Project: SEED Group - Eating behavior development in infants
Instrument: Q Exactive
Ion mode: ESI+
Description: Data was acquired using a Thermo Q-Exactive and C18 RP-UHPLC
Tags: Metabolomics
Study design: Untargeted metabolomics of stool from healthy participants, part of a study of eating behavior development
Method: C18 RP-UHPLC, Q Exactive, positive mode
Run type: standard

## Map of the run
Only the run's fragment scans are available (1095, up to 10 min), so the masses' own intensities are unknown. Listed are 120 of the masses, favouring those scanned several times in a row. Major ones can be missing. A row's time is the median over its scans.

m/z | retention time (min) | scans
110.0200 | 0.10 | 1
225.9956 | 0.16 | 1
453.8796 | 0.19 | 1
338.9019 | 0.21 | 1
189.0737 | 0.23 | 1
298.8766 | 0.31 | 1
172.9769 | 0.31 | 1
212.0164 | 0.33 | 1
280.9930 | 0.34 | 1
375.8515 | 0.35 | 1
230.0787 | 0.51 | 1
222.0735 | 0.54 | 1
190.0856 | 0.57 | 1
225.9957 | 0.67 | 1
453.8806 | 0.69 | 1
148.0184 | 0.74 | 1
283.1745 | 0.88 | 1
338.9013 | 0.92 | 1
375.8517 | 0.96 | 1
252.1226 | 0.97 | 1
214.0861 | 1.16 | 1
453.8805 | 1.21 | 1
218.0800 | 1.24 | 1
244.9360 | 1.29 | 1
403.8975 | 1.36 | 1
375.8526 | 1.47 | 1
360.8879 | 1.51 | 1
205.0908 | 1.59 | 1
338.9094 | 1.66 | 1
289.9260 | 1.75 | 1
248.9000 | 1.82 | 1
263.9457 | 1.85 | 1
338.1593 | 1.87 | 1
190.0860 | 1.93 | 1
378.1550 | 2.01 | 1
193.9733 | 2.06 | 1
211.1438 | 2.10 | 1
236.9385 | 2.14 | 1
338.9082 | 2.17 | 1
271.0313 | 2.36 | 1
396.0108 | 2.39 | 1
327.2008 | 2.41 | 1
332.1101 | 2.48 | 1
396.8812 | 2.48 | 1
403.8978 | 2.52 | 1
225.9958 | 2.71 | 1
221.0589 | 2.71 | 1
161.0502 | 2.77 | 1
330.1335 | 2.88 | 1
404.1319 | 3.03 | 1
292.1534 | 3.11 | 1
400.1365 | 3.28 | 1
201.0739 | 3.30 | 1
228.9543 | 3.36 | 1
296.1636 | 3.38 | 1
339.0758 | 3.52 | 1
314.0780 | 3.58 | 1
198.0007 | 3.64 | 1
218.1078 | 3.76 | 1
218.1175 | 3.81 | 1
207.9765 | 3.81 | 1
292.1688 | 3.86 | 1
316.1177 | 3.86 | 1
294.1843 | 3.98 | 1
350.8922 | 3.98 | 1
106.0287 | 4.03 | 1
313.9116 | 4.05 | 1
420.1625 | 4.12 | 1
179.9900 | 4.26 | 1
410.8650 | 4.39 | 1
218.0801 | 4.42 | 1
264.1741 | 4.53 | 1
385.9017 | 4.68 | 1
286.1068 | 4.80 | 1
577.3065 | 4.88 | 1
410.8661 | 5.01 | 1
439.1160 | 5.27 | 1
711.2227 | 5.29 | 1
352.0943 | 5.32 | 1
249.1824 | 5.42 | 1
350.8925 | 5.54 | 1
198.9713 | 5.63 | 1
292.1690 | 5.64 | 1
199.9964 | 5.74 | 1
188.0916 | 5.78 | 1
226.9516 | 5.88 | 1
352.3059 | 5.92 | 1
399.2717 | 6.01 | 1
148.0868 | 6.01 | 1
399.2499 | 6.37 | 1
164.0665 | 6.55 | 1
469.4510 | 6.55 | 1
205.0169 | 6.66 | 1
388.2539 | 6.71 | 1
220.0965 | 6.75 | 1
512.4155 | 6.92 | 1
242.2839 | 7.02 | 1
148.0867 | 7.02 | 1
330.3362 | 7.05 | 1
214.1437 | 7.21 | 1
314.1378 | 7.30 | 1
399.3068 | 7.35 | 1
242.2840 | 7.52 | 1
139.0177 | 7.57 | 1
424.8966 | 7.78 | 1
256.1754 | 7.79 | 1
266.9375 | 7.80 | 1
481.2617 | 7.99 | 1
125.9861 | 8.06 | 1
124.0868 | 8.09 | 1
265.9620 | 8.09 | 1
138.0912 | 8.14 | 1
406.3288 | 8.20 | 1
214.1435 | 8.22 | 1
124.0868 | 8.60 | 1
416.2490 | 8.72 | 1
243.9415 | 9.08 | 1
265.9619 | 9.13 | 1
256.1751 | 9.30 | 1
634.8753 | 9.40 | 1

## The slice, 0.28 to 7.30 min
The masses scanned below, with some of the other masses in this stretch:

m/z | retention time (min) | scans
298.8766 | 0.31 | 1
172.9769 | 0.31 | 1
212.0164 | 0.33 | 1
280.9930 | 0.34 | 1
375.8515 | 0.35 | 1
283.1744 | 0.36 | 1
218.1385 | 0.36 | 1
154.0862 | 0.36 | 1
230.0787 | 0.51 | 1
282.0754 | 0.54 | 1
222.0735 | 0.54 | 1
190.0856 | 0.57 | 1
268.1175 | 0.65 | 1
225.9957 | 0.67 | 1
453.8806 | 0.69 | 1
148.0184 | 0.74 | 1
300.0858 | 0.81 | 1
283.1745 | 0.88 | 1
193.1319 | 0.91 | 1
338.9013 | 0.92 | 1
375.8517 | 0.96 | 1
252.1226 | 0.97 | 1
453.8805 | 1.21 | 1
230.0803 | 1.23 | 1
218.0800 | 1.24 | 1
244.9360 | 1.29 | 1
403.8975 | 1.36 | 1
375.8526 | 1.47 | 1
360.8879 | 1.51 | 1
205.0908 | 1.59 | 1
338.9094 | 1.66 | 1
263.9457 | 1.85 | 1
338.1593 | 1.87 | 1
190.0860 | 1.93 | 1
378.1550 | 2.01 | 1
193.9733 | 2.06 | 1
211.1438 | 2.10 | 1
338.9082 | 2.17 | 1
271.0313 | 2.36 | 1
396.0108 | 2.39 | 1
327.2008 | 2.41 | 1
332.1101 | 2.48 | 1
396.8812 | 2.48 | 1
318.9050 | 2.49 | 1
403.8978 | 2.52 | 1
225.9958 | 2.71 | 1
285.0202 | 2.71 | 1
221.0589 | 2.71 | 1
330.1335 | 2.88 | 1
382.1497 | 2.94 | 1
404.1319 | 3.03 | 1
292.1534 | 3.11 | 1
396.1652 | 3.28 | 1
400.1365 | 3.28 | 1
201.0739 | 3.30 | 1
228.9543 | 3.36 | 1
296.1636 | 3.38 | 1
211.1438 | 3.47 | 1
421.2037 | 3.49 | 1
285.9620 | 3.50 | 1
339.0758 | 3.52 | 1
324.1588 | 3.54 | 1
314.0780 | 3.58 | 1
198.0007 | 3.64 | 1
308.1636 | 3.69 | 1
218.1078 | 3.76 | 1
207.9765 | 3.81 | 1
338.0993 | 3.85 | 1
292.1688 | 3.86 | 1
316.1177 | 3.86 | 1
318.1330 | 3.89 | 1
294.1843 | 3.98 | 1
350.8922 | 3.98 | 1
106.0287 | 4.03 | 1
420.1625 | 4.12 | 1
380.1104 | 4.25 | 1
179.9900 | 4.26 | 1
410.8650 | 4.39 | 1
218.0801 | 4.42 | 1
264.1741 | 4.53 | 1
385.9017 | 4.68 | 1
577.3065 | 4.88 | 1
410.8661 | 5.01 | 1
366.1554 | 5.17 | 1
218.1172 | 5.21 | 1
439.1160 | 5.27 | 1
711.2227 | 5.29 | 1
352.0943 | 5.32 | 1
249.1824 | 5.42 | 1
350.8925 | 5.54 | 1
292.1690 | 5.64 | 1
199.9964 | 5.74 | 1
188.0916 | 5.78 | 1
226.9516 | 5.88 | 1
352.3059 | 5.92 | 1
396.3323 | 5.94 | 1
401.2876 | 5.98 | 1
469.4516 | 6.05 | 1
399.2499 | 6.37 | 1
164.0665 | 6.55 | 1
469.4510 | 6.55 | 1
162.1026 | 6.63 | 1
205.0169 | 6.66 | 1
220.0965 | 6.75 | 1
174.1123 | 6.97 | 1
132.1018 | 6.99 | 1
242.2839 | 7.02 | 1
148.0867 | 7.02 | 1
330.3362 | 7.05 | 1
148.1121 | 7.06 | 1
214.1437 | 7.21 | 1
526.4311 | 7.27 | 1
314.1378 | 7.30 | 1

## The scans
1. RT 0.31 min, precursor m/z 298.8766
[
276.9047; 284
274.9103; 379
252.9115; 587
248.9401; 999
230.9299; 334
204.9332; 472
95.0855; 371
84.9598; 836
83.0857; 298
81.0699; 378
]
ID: Likely inorganic or metal-containing ion. Confidence 0.80.

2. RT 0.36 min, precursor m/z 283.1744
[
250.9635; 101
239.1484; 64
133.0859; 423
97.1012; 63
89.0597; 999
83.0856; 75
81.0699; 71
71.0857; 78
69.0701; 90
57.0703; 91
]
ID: Tentatively Hexaethylene glycol, OCCOCCOCCOCCOCCOCCO or a related isomer (C12H26O7, [M+H]+). Confidence 0.69.
Chance of each structure for C12H26O7 [M+H]+:
  Hexaethylene glycol, OCCOCCOCCOCCOCCOCCO (29%)
  not listed (71%)
Annotated peaks:
  57.0703 C4H9+
  69.0701 C5H9+
  71.0857 C5H11+
  81.0699 C6H9+
  83.0856 C6H11+
  89.0597 C4H9O2+
  97.1012 C7H13+
  133.0859 C6H13O3+
  239.1484 C10H23O6+ (loss of C2H4O)

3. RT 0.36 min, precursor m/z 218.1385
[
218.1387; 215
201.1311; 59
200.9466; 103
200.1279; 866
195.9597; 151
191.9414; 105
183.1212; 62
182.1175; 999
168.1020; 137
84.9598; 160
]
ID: Ion formula probably C10H20NO4+. Confidence 0.65.
Annotated peaks:
  168.1020 C9H14NO2+
  182.1175 C10H16NO2+ (loss of 2 H2O)
  200.1279 C10H18NO3+ (loss of H2O)
  218.1387 C10H20NO4+ (precursor)

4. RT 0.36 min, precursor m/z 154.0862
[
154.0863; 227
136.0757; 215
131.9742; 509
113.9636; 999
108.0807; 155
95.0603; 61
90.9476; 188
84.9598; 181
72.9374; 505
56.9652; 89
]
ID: The ion is C8H12NO2+. This scan alone may not settle the call. Much of the strong signal is not assigned to this ion.

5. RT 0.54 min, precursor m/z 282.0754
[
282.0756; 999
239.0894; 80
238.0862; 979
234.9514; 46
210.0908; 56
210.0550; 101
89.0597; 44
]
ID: Ion C16H12NO4+, likely [M+H]+ of C16H11NO4; structure open. Confidence 0.81.
Annotated peaks:
  210.0550 C13H8NO2+ (loss of C3H4O2)
  210.0908 C14H12NO+ (loss of C2O3)
  238.0862 C15H12NO2+ (loss of CO2)
  282.0756 C16H12NO4+ (precursor)

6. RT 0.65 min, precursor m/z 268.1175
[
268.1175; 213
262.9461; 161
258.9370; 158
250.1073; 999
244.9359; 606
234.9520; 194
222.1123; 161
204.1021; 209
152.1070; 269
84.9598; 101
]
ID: Ion C13H18NO5+, likely [M+H]+ of C13H17NO5; structure open. Confidence 0.75.
Annotated peaks:
  152.1070 C9H14NO+
  204.1021 C12H14NO2+ (loss of CH2O2 + H2O)
  222.1123 C12H16NO3+ (loss of CH2O2)
  250.1073 C13H16NO4+ (loss of H2O)
  268.1175 C13H18NO5+ (precursor)

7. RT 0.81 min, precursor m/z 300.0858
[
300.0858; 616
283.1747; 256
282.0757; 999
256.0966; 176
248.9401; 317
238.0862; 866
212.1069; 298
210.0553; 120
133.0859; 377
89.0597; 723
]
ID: Ion C16H14NO5+, likely [M+H]+ of C16H13NO5; structure open. Confidence 0.85.
Annotated peaks:
  210.0553 C13H8NO2+ (loss of C3H6O3)
  212.1069 C14H14NO+ (loss of C2O4)
  238.0862 C15H12NO2+ (loss of CH2O3)
  256.0966 C15H14NO3+ (loss of CO2)
  282.0757 C16H12NO4+ (loss of H2O)
  300.0858 C16H14NO5+ (precursor)

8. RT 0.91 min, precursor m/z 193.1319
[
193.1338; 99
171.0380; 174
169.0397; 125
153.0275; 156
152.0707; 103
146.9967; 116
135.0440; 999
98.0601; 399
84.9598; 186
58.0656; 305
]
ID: Ion formula probably C9H18N2NaO+. This ion alone may not settle the call. Much of the strong signal is not assigned to this ion.

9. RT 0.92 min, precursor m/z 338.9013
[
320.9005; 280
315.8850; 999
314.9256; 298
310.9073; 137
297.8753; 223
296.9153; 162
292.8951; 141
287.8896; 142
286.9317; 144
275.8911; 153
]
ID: Likely inorganic or metal-containing ion. Confidence 0.80.

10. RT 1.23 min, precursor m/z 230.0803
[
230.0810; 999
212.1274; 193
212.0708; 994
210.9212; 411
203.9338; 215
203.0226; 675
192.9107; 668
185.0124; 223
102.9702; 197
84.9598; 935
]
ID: Ion formula probably C13H12NO3+. This spectrum alone may not be enough to confirm it. Much of the strong signal is not assigned to this ion.

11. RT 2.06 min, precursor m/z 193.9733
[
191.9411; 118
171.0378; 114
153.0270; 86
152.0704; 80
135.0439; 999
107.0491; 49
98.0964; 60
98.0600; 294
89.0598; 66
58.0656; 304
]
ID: Unassigned.

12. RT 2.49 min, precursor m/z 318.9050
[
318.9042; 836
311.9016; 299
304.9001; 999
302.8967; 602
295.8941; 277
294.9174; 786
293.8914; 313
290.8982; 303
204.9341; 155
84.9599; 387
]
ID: Likely inorganic or metal-containing ion. Confidence 0.80.

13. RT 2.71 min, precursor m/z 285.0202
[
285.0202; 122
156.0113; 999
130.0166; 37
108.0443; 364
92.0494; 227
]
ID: [M+H]+ of Sulfachloropyridazine (C10H9ClN4O2S); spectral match. Nc1ccc(S(=O)(=O)Nc2ccc(Cl)nn2)cc1 Could also be Sulfaclozine (Nc1ccc(S(=O)(=O)Nc2cncc(Cl)n2)cc1).
Annotated peaks:
  92.0494 C6H6N+
  108.0443 C6H6NO+
  130.0166 C4H5ClN3+
  156.0113 C6H6NO2S+
  285.0202 C10H10ClN4O2S+ (precursor)

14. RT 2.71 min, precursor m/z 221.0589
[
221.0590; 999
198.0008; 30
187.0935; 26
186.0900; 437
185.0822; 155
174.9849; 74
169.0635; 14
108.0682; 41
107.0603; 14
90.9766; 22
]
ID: Ion C10H10ClN4+, likely [M+H]+ of C10H9ClN4; structure open. Confidence 0.96.
Chance of each structure for C10H9ClN4 [M+H]+:
  4-N-(6-chloropyridazin-3-yl)benzene-1,4-diamine, Nc1ccc(Nc2ccc(Cl)nn2)cc1 (15%)
  4-N-(5-chloropyrimidin-2-yl)benzene-1,4-diamine, Nc1ccc(Nc2ncc(Cl)cn2)cc1 (4%)
  Nc1ccc(Nc2nccc(Cl)n2)cc1 (in silico) (3%)
  not listed (78%)
Annotated peaks:
  185.0822 C10H9N4+ (loss of HCl)
  186.0900 C10H10N4+•
  221.0590 C10H10ClN4+ (precursor)

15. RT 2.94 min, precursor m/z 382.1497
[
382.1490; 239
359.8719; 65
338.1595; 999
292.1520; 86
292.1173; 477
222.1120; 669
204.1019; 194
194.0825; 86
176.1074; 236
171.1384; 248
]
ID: Ion C18H24NO8+, likely [M+H]+ of C18H23NO8; structure open. Confidence 0.83.
Annotated peaks:
  171.1384 C10H19O2+
  176.1074 C11H14NO+
  204.1019 C12H14NO2+
  222.1120 C12H16NO3+
  292.1173 C15H18NO5+ (loss of C3H6O3)
  338.1595 C17H24NO6+ (loss of CO2)
  382.1490 C18H24NO8+ (precursor)

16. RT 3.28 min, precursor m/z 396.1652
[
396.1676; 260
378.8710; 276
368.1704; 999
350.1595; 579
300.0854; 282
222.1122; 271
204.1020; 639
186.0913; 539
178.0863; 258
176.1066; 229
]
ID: Ion C19H26NO8+, likely [M+H]+ of C19H25NO8; structure open. Confidence 0.87.
Annotated peaks:
  176.1066 C11H14NO+
  178.0863 C10H12NO2+
  186.0913 C12H12NO+
  204.1020 C12H14NO2+
  222.1122 C12H16NO3+
  300.0854 C16H14NO5+
  350.1595 C18H24NO6+ (loss of CH2O2)
  368.1704 C18H26NO7+ (loss of CO)
  396.1676 C19H26NO8+ (precursor)

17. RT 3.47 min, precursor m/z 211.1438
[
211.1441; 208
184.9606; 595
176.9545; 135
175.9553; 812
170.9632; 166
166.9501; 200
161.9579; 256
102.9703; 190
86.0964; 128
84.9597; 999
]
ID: Ion formula probably C11H19N2O2+. This ion alone may not settle the call. Much of the strong signal is not assigned to this ion.

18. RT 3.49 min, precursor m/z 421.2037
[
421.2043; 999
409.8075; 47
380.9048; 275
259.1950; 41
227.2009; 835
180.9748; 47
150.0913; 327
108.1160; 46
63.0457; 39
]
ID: Ion C17H34NaO10+, likely [M+Na]+ of C17H34O10; structure open. This ion alone may not settle the call. Confidence 0.86.
Annotated peaks:
  227.2009 C14H27O2+
  421.2043 C17H34NaO10+ (precursor)

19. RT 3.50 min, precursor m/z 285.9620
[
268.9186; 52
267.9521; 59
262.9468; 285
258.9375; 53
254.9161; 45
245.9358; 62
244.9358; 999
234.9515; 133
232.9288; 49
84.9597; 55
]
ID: Likely inorganic or metal-containing ion. Confidence 0.80.

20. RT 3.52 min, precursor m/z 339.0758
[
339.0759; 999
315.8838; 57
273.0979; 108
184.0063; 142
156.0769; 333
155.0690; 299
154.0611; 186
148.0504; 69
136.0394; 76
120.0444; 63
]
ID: Ion C13H15N4O5S+, likely [M+H]+ of C13H14N4O5S; structure open. Confidence 0.99.
Chance of each structure for C13H14N4O5S [M+H]+:
  COc1cc(NS(=O)(=O)c2ccc(NC=O)cc2)nc(OC)n1 (49%)
  COc1cc(OC)nc(NS(=O)(=O)c2ccc(NC=O)cc2)n1 (in silico) (6%)
  not listed (45%)
Annotated peaks:
  120.0444 C7H6NO+
  136.0394 C7H6NO2+
  148.0504 C7H6N3O+
  154.0611 C6H8N3O2+
  155.0690 C6H9N3O2+•
  156.0769 C6H10N3O2+
  184.0063 C7H6NO3S+
  273.0979 C13H13N4O3+ (loss of H2O2S)
  339.0759 C13H15N4O5S+ (precursor)

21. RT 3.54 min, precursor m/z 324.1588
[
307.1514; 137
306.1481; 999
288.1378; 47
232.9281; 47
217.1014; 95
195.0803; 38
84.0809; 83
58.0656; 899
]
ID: Ion C20H22NO3+, likely [M+H]+ of C20H21NO3; structure open. Confidence 0.87.
Annotated peaks:
  58.0656 C3H8N+
  84.0809 C5H10N+
  217.1014 C17H13+
  288.1378 C20H18NO+ (loss of 2 H2O)
  306.1481 C20H20NO2+ (loss of H2O)

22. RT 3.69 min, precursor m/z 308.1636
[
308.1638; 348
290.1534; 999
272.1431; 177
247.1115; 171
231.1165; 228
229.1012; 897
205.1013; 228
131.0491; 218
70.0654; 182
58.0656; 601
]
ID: Ion C20H22NO2+, likely [M+H]+ of C20H21NO2; structure open. Confidence 0.98. Class: Dibenzocycloheptenes.
Annotated peaks:
  58.0656 C3H8N+
  70.0654 C4H8N+
  131.0491 C9H7O+
  205.1013 C16H13+
  229.1012 C18H13+
  231.1165 C18H15+ (loss of C2H7NO2)
  247.1115 C18H15O+ (loss of C2H7NO)
  272.1431 C20H18N+ (loss of 2 H2O)
  290.1534 C20H20NO+ (loss of H2O)
  308.1638 C20H22NO2+ (precursor)

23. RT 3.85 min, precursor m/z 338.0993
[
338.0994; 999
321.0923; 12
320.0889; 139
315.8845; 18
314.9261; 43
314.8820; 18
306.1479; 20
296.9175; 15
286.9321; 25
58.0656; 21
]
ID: Ion C17H17NNaO5+, likely [M+Na]+ of C17H17NO5; structure open. This ion alone may not settle the call. Confidence 0.91.
Annotated peaks:
  58.0656 C3H8N+
  320.0889 C17H15NNaO4+ (loss of H2O)
  338.0994 C17H17NNaO5+ (precursor)

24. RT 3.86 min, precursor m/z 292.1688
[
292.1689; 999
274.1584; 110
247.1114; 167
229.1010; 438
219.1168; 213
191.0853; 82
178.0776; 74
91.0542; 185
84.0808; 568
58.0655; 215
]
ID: Ion C20H22NO+, likely [M+H]+ of C20H21NO; structure open. Confidence 0.92. Class: Dibenzocycloheptenes.
Chance of each structure for C20H21NO [M+H]+:
  CN(C)CCC=C1c2ccccc2C2OC2c2ccccc21 (24%)
  CN(C)CCC=C1c2ccccc2CC(=O)c2ccccc21 (in silico) (14%)
  not listed (62%)
Annotated peaks:
  58.0655 C3H8N+
  84.0808 C5H10N+
  91.0542 C7H7+
  178.0776 C14H10+•
  191.0853 C15H11+
  219.1168 C17H15+ (loss of C3H7NO)
  229.1010 C18H13+
  247.1114 C18H15O+ (loss of C2H7N)
  274.1584 C20H20N+ (loss of H2O)
  292.1689 C20H22NO+ (precursor)

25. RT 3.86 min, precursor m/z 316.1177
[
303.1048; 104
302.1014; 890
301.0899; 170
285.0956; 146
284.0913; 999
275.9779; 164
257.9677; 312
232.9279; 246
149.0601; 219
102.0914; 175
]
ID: Appears at about the same time as scan 23, and together they fit one molecule, C17H17NO5, as [M+Na]+ there and [M+H]+ here. So this ion is probably C17H18NO5+.
Annotated peaks:
  102.0914 C5H12NO+
  149.0601 C9H9O2+
  284.0913 C16H14NO4+ (loss of CH4O)
  302.1014 C16H16NO5+ (loss of CH2)

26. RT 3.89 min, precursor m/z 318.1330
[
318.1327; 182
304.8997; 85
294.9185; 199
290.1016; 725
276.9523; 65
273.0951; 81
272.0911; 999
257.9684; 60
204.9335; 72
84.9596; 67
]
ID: Ion formula probably C17H20NO5+. Confidence 0.51.
Annotated peaks:
  272.0911 C15H14NO4+ (loss of C2H6O)
  290.1016 C15H16NO5+ (loss of C2H4)
  318.1327 C17H20NO5+ (precursor)

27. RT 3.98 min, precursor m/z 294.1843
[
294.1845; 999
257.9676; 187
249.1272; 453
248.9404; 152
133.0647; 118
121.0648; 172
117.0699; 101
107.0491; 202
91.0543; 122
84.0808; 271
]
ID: Ion C20H24NO+, likely [M+H]+ of C20H23NO; structure open. Confidence 0.95. Class: Dibenzocycloheptenes.
Annotated peaks:
  84.0808 C5H10N+
  91.0543 C7H7+
  107.0491 C7H7O+
  117.0699 C9H9+
  121.0648 C8H9O+
  133.0647 C9H9O+
  249.1272 C18H17O+ (loss of C2H7N)
  294.1845 C20H24NO+ (precursor)

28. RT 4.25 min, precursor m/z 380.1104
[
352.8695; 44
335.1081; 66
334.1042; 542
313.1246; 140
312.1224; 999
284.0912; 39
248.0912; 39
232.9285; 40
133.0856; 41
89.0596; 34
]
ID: The ion is C19H19NNaO6+. This ion alone may not settle the call. Confidence 0.91.
Annotated peaks:
  133.0856 C6H13O3+
  312.1224 C18H18NO4+ (loss of CHNaO2)
  334.1042 C18H17NNaO4+ (loss of CH2O2)

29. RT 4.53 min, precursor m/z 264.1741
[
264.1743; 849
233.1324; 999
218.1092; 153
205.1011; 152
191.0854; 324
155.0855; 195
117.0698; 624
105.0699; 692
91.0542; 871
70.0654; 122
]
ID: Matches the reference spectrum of Nortriptyline. Formula C19H21N, ion [M+H]+, structure CNCCC=C1c2ccccc2CCc2ccccc21.
Annotated peaks:
  70.0654 C4H8N+
  91.0542 C7H7+ benzyl/tropylium
  105.0699 C8H9+
  117.0698 C9H9+
  155.0855 C12H11+
  191.0854 C15H11+ (loss of C4H11N)
  205.1011 C16H13+ (piece *C=C1c2ccccc2CCc2ccccc21)
  218.1092 C17H14+•
  233.1324 C18H17+ (loss of CH5N)
  264.1743 C19H22N+ (precursor)

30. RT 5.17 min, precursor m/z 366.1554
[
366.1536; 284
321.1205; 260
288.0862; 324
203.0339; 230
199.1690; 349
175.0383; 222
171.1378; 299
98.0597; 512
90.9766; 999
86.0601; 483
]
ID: By mass alone: 86.0601 C4H8NO+.

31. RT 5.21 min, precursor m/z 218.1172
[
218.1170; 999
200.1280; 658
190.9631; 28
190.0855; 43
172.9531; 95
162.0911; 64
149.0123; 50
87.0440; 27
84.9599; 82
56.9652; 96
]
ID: Ion formula probably C13H16NO2+. This spectrum alone may not be enough to confirm it.

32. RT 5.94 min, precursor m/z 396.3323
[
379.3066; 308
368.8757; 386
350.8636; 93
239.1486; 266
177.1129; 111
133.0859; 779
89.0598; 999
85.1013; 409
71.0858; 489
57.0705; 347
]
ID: Tentatively 2-[2-[2-[2-(2-decoxyethoxy)ethoxy]ethoxy]ethoxy]ethanol, CCCCCCCCCCOCCOCCOCCOCCOCCO or a related isomer (C20H42O6, [M+NH4]+). Confidence 0.51. Class: Organooxygen compounds.
Annotated peaks:
  57.0705 C4H9+
  71.0858 C5H11+
  85.1013 C6H13+
  89.0598 C4H9O2+
  133.0859 C6H13O3+
  177.1129 C8H17O4+
  239.1486 C10H23O6+
  379.3066 C20H43O6+ (loss of NH3)

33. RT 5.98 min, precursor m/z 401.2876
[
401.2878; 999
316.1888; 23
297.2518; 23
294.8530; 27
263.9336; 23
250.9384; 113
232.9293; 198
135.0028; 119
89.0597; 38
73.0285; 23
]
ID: Appears at about the same time as scan 32, and together they fit one molecule, C20H42O6, as [M+NH4]+ there and [M+Na]+ here. That would make the ion C20H42NaO6+.

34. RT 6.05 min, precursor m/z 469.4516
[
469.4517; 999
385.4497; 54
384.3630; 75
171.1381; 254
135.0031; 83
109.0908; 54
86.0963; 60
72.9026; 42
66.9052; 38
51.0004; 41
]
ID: By mass alone: 171.1381 C10H19O2+, 86.0963 C5H12N+. Commonly read as 86.0963 (leucine or isoleucine immonium), though other structures fit.

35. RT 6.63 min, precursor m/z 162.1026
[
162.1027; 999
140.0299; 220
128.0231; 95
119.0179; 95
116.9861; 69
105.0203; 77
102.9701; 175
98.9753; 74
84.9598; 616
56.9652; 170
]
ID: Ion formula probably C9H12N3+. This spectrum alone may not be enough to confirm it.

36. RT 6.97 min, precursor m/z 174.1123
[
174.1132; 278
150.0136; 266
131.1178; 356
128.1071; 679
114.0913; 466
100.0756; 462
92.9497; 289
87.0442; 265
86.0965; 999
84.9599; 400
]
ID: Ion C8H16NO3+, likely [M+H]+ of C8H15NO3; structure open. Confidence 0.99.
Chance of each structure for C8H15NO3 [M+H]+:
  N-acetyl-l-leucine, CC(=O)NC(CC(C)C)C(=O)O (21%)
  N-Acetyl-allo-isoleucine, CCC(C)C(NC(C)=O)C(=O)O (4%)
  not listed (75%)
Annotated peaks:
  86.0965 C5H12N+ (loss of C3H4O3)
  87.0442 C4H7O2+ (loss of C4H9NO)
  100.0756 C5H10NO+ (loss of C3H6O2)
  114.0913 C6H12NO+ (loss of C2H4O2)
  128.1071 C7H14NO+ (loss of CH2O2)
  174.1132 C8H16NO3+ (precursor)

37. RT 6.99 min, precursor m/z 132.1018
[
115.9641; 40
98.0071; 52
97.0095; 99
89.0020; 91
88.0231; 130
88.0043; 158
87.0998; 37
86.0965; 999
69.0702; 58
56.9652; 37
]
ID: Ion C6H14NO2+, likely [M+H]+ of C6H13NO2; structure open. Confidence 0.98. Class: Carboxylic acids and derivatives.
Chance of each structure for C6H13NO2 [M+H]+:
  Leucine, CC(C)CC(N)C(=O)O (12%)
  Isoleucine, CCC(C)C(N)C(=O)O (6%)
  Norleucine, CCCCC(N)C(=O)O (4%)
  not listed (78%)
Annotated peaks:
  69.0702 C5H9+ (loss of CH5NO2)
  86.0965 C5H12N+ (loss of CH2O2)

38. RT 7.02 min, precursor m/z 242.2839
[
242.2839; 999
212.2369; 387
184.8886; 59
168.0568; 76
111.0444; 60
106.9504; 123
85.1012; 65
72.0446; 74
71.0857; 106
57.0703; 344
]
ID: The ion is C16H36N+. Confidence 1.00. Class: Organonitrogen compounds.
Annotated peaks:
  57.0703 C4H9+
  71.0857 C5H11+
  85.1012 C6H13+
  212.2369 C14H30N+ (loss of C2H6)
  242.2839 C16H36N+ (precursor)

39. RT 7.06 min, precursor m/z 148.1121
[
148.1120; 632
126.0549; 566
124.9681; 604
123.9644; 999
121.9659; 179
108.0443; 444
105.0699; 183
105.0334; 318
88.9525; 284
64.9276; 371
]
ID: Ion formula probably C10H14N+. This spectrum alone may not be enough to confirm it. Much of the strong signal is not assigned to this ion.

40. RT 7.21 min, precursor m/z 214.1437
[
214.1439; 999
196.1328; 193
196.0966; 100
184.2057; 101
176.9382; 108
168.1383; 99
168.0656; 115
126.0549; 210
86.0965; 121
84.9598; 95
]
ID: The ion is C11H20NO3+. Confidence 0.99.
Annotated peaks:
  86.0965 C5H12N+
  126.0549 C6H8NO2+ (loss of C5H12O)
  168.1383 C10H18NO+ (loss of CH2O2)
  196.1328 C11H18NO2+ (loss of H2O)
  214.1439 C11H20NO3+ (precursor)

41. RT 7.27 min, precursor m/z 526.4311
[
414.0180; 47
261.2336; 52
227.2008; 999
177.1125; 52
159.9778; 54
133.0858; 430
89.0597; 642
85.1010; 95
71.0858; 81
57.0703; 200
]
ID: Ion C27H60NO8+, likely [M+NH4]+ of C27H56O8; structure open. Confidence 0.91. Class: Organooxygen compounds.
Annotated peaks:
  57.0703 C4H9+
  71.0858 C5H11+
  85.1010 C6H13+
  227.2008 C14H27O2+

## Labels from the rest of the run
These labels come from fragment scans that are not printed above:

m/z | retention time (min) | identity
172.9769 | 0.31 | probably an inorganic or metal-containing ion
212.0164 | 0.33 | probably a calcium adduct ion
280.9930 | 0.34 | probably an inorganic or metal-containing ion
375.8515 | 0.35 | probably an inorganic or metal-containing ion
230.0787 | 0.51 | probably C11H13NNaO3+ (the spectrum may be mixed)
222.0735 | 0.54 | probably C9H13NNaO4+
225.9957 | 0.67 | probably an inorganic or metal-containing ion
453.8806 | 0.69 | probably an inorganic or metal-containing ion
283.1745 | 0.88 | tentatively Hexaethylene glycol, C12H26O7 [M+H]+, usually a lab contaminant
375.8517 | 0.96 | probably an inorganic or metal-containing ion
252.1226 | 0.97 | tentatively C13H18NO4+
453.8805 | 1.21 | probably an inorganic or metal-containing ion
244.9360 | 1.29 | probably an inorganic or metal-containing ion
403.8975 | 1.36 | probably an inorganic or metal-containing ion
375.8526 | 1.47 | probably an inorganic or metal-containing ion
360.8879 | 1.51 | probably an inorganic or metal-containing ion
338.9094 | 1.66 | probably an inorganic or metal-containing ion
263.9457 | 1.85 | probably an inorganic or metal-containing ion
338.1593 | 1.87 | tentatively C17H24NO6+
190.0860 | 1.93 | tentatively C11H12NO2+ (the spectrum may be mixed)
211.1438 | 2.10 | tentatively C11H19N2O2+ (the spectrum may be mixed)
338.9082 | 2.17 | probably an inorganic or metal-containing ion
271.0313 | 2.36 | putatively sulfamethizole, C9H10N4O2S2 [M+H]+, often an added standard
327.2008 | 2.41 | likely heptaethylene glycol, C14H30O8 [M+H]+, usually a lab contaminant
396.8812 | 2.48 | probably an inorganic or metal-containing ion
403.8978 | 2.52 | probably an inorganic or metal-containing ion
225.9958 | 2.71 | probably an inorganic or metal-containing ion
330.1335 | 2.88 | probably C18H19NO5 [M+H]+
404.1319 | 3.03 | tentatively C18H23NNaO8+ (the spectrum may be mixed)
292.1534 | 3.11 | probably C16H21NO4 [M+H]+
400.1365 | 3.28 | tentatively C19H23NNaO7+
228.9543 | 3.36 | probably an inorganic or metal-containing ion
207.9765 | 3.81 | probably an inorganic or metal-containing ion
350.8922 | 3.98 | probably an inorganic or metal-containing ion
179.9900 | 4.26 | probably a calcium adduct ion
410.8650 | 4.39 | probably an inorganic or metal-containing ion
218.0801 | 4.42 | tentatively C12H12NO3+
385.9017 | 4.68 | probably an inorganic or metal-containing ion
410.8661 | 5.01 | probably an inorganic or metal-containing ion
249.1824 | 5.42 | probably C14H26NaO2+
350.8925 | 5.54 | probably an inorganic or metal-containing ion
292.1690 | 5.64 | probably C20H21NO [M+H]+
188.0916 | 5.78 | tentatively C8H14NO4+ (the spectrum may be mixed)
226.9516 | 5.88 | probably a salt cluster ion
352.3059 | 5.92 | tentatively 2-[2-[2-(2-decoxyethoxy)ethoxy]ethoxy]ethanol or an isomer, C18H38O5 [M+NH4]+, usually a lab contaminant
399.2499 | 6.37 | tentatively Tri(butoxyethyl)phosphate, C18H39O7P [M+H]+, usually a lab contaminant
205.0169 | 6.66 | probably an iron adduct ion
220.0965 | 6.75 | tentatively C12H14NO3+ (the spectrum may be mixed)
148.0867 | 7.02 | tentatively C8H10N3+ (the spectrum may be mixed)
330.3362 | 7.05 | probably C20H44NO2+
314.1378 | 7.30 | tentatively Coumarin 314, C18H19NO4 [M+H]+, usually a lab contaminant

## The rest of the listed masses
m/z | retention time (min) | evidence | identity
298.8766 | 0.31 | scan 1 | probably an inorganic or metal-containing ion
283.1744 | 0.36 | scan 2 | tentatively Hexaethylene glycol or an isomer, C12H26O7 [M+H]+, usually a lab contaminant
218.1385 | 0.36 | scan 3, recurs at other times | tentatively C10H20NO4+ (perhaps background, or a peak's tail)
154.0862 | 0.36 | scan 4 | probably C8H12NO2+ (the spectrum may be mixed)
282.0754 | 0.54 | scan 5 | probably C16H11NO4 [M+H]+
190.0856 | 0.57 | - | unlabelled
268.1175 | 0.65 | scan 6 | probably C13H17NO5 [M+H]+
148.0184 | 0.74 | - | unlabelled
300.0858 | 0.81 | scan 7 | probably C16H13NO5 [M+H]+
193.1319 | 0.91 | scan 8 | tentatively C9H18N2NaO+ (the spectrum may be mixed)
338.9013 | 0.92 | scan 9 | probably an inorganic or metal-containing ion
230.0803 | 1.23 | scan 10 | tentatively C13H12NO3+ (the spectrum may be mixed)
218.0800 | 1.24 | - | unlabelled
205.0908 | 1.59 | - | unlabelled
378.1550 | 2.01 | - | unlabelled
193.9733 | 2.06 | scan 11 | unlabelled
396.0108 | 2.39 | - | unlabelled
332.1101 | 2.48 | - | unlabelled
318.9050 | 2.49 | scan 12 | probably an inorganic or metal-containing ion
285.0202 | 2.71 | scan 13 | putatively Sulfachloropyridazine or an isomer, C10H9ClN4O2S [M+H]+, often an added standard
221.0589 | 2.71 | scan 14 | probably C10H9ClN4 [M+H]+
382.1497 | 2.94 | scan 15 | probably C18H23NO8 [M+H]+
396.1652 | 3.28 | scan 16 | probably C19H25NO8 [M+H]+
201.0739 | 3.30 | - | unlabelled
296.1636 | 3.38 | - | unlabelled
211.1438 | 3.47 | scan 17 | tentatively C11H19N2O2+ (the spectrum may be mixed)
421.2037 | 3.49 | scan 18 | probably C17H34O10 [M+Na]+
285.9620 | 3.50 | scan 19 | probably an inorganic or metal-containing ion
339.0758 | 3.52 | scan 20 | probably C13H14N4O5S [M+H]+
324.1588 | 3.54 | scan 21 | probably C20H21NO3 [M+H]+
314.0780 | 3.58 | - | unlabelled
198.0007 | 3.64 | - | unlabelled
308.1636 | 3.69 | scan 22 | probably C20H21NO2 [M+H]+
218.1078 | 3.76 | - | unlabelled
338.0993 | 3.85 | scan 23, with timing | probably [M+Na]+ of the molecule that gives 316.1177 (C17H17NO5)
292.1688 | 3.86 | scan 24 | probably C20H21NO [M+H]+
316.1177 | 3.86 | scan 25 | probably C17H17NO5 [M+H]+
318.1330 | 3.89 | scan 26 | tentatively C17H20NO5+
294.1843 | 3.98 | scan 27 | probably C20H23NO [M+H]+
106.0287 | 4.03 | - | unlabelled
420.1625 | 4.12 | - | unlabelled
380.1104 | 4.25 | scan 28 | probably C19H19NNaO6+
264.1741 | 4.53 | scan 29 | putatively Nortriptyline, C19H21N [M+H]+
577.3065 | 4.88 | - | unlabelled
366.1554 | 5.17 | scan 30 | unlabelled
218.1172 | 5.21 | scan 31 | tentatively C13H16NO2+
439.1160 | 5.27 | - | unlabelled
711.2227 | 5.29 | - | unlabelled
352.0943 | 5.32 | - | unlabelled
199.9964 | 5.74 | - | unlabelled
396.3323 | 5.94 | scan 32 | tentatively 2-[2-[2-[2-(2-decoxyethoxy)ethoxy]ethoxy]ethoxy]ethanol or an isomer, C20H42O6 [M+NH4]+, usually a lab contaminant
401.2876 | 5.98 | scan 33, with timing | probably [M+Na]+ of the molecule that gives 396.3323 (C20H42O6), usually a lab contaminant
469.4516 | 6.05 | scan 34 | unlabelled
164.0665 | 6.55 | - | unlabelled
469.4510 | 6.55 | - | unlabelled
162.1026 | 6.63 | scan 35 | tentatively C9H12N3+
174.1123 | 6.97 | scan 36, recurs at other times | probably C8H15NO3 [M+H]+ (perhaps background, or a peak's tail)
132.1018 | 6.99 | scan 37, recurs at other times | probably C6H13NO2 [M+H]+ (perhaps background, or a peak's tail)
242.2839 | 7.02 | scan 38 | C16H36N+
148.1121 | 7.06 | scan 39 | tentatively C10H14N+ (the spectrum may be mixed)
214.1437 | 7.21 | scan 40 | C11H20NO3+
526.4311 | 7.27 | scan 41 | probably C27H56O8 [M+NH4]+

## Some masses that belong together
- At 3.86 min, 2 masses probably come from one molecule, C17H17NO5: 316.1177 [M+H]+ and 338.0993 [M+Na]+.
- At 5.94 min, 2 masses probably come from one molecule, tentatively 2-[2-[2-[2-(2-decoxyethoxy)ethoxy]ethoxy]ethoxy]ethanol or an isomer (C20H42O6), usually a lab contaminant: 396.3323 [M+NH4]+ and 401.2876 [M+Na]+.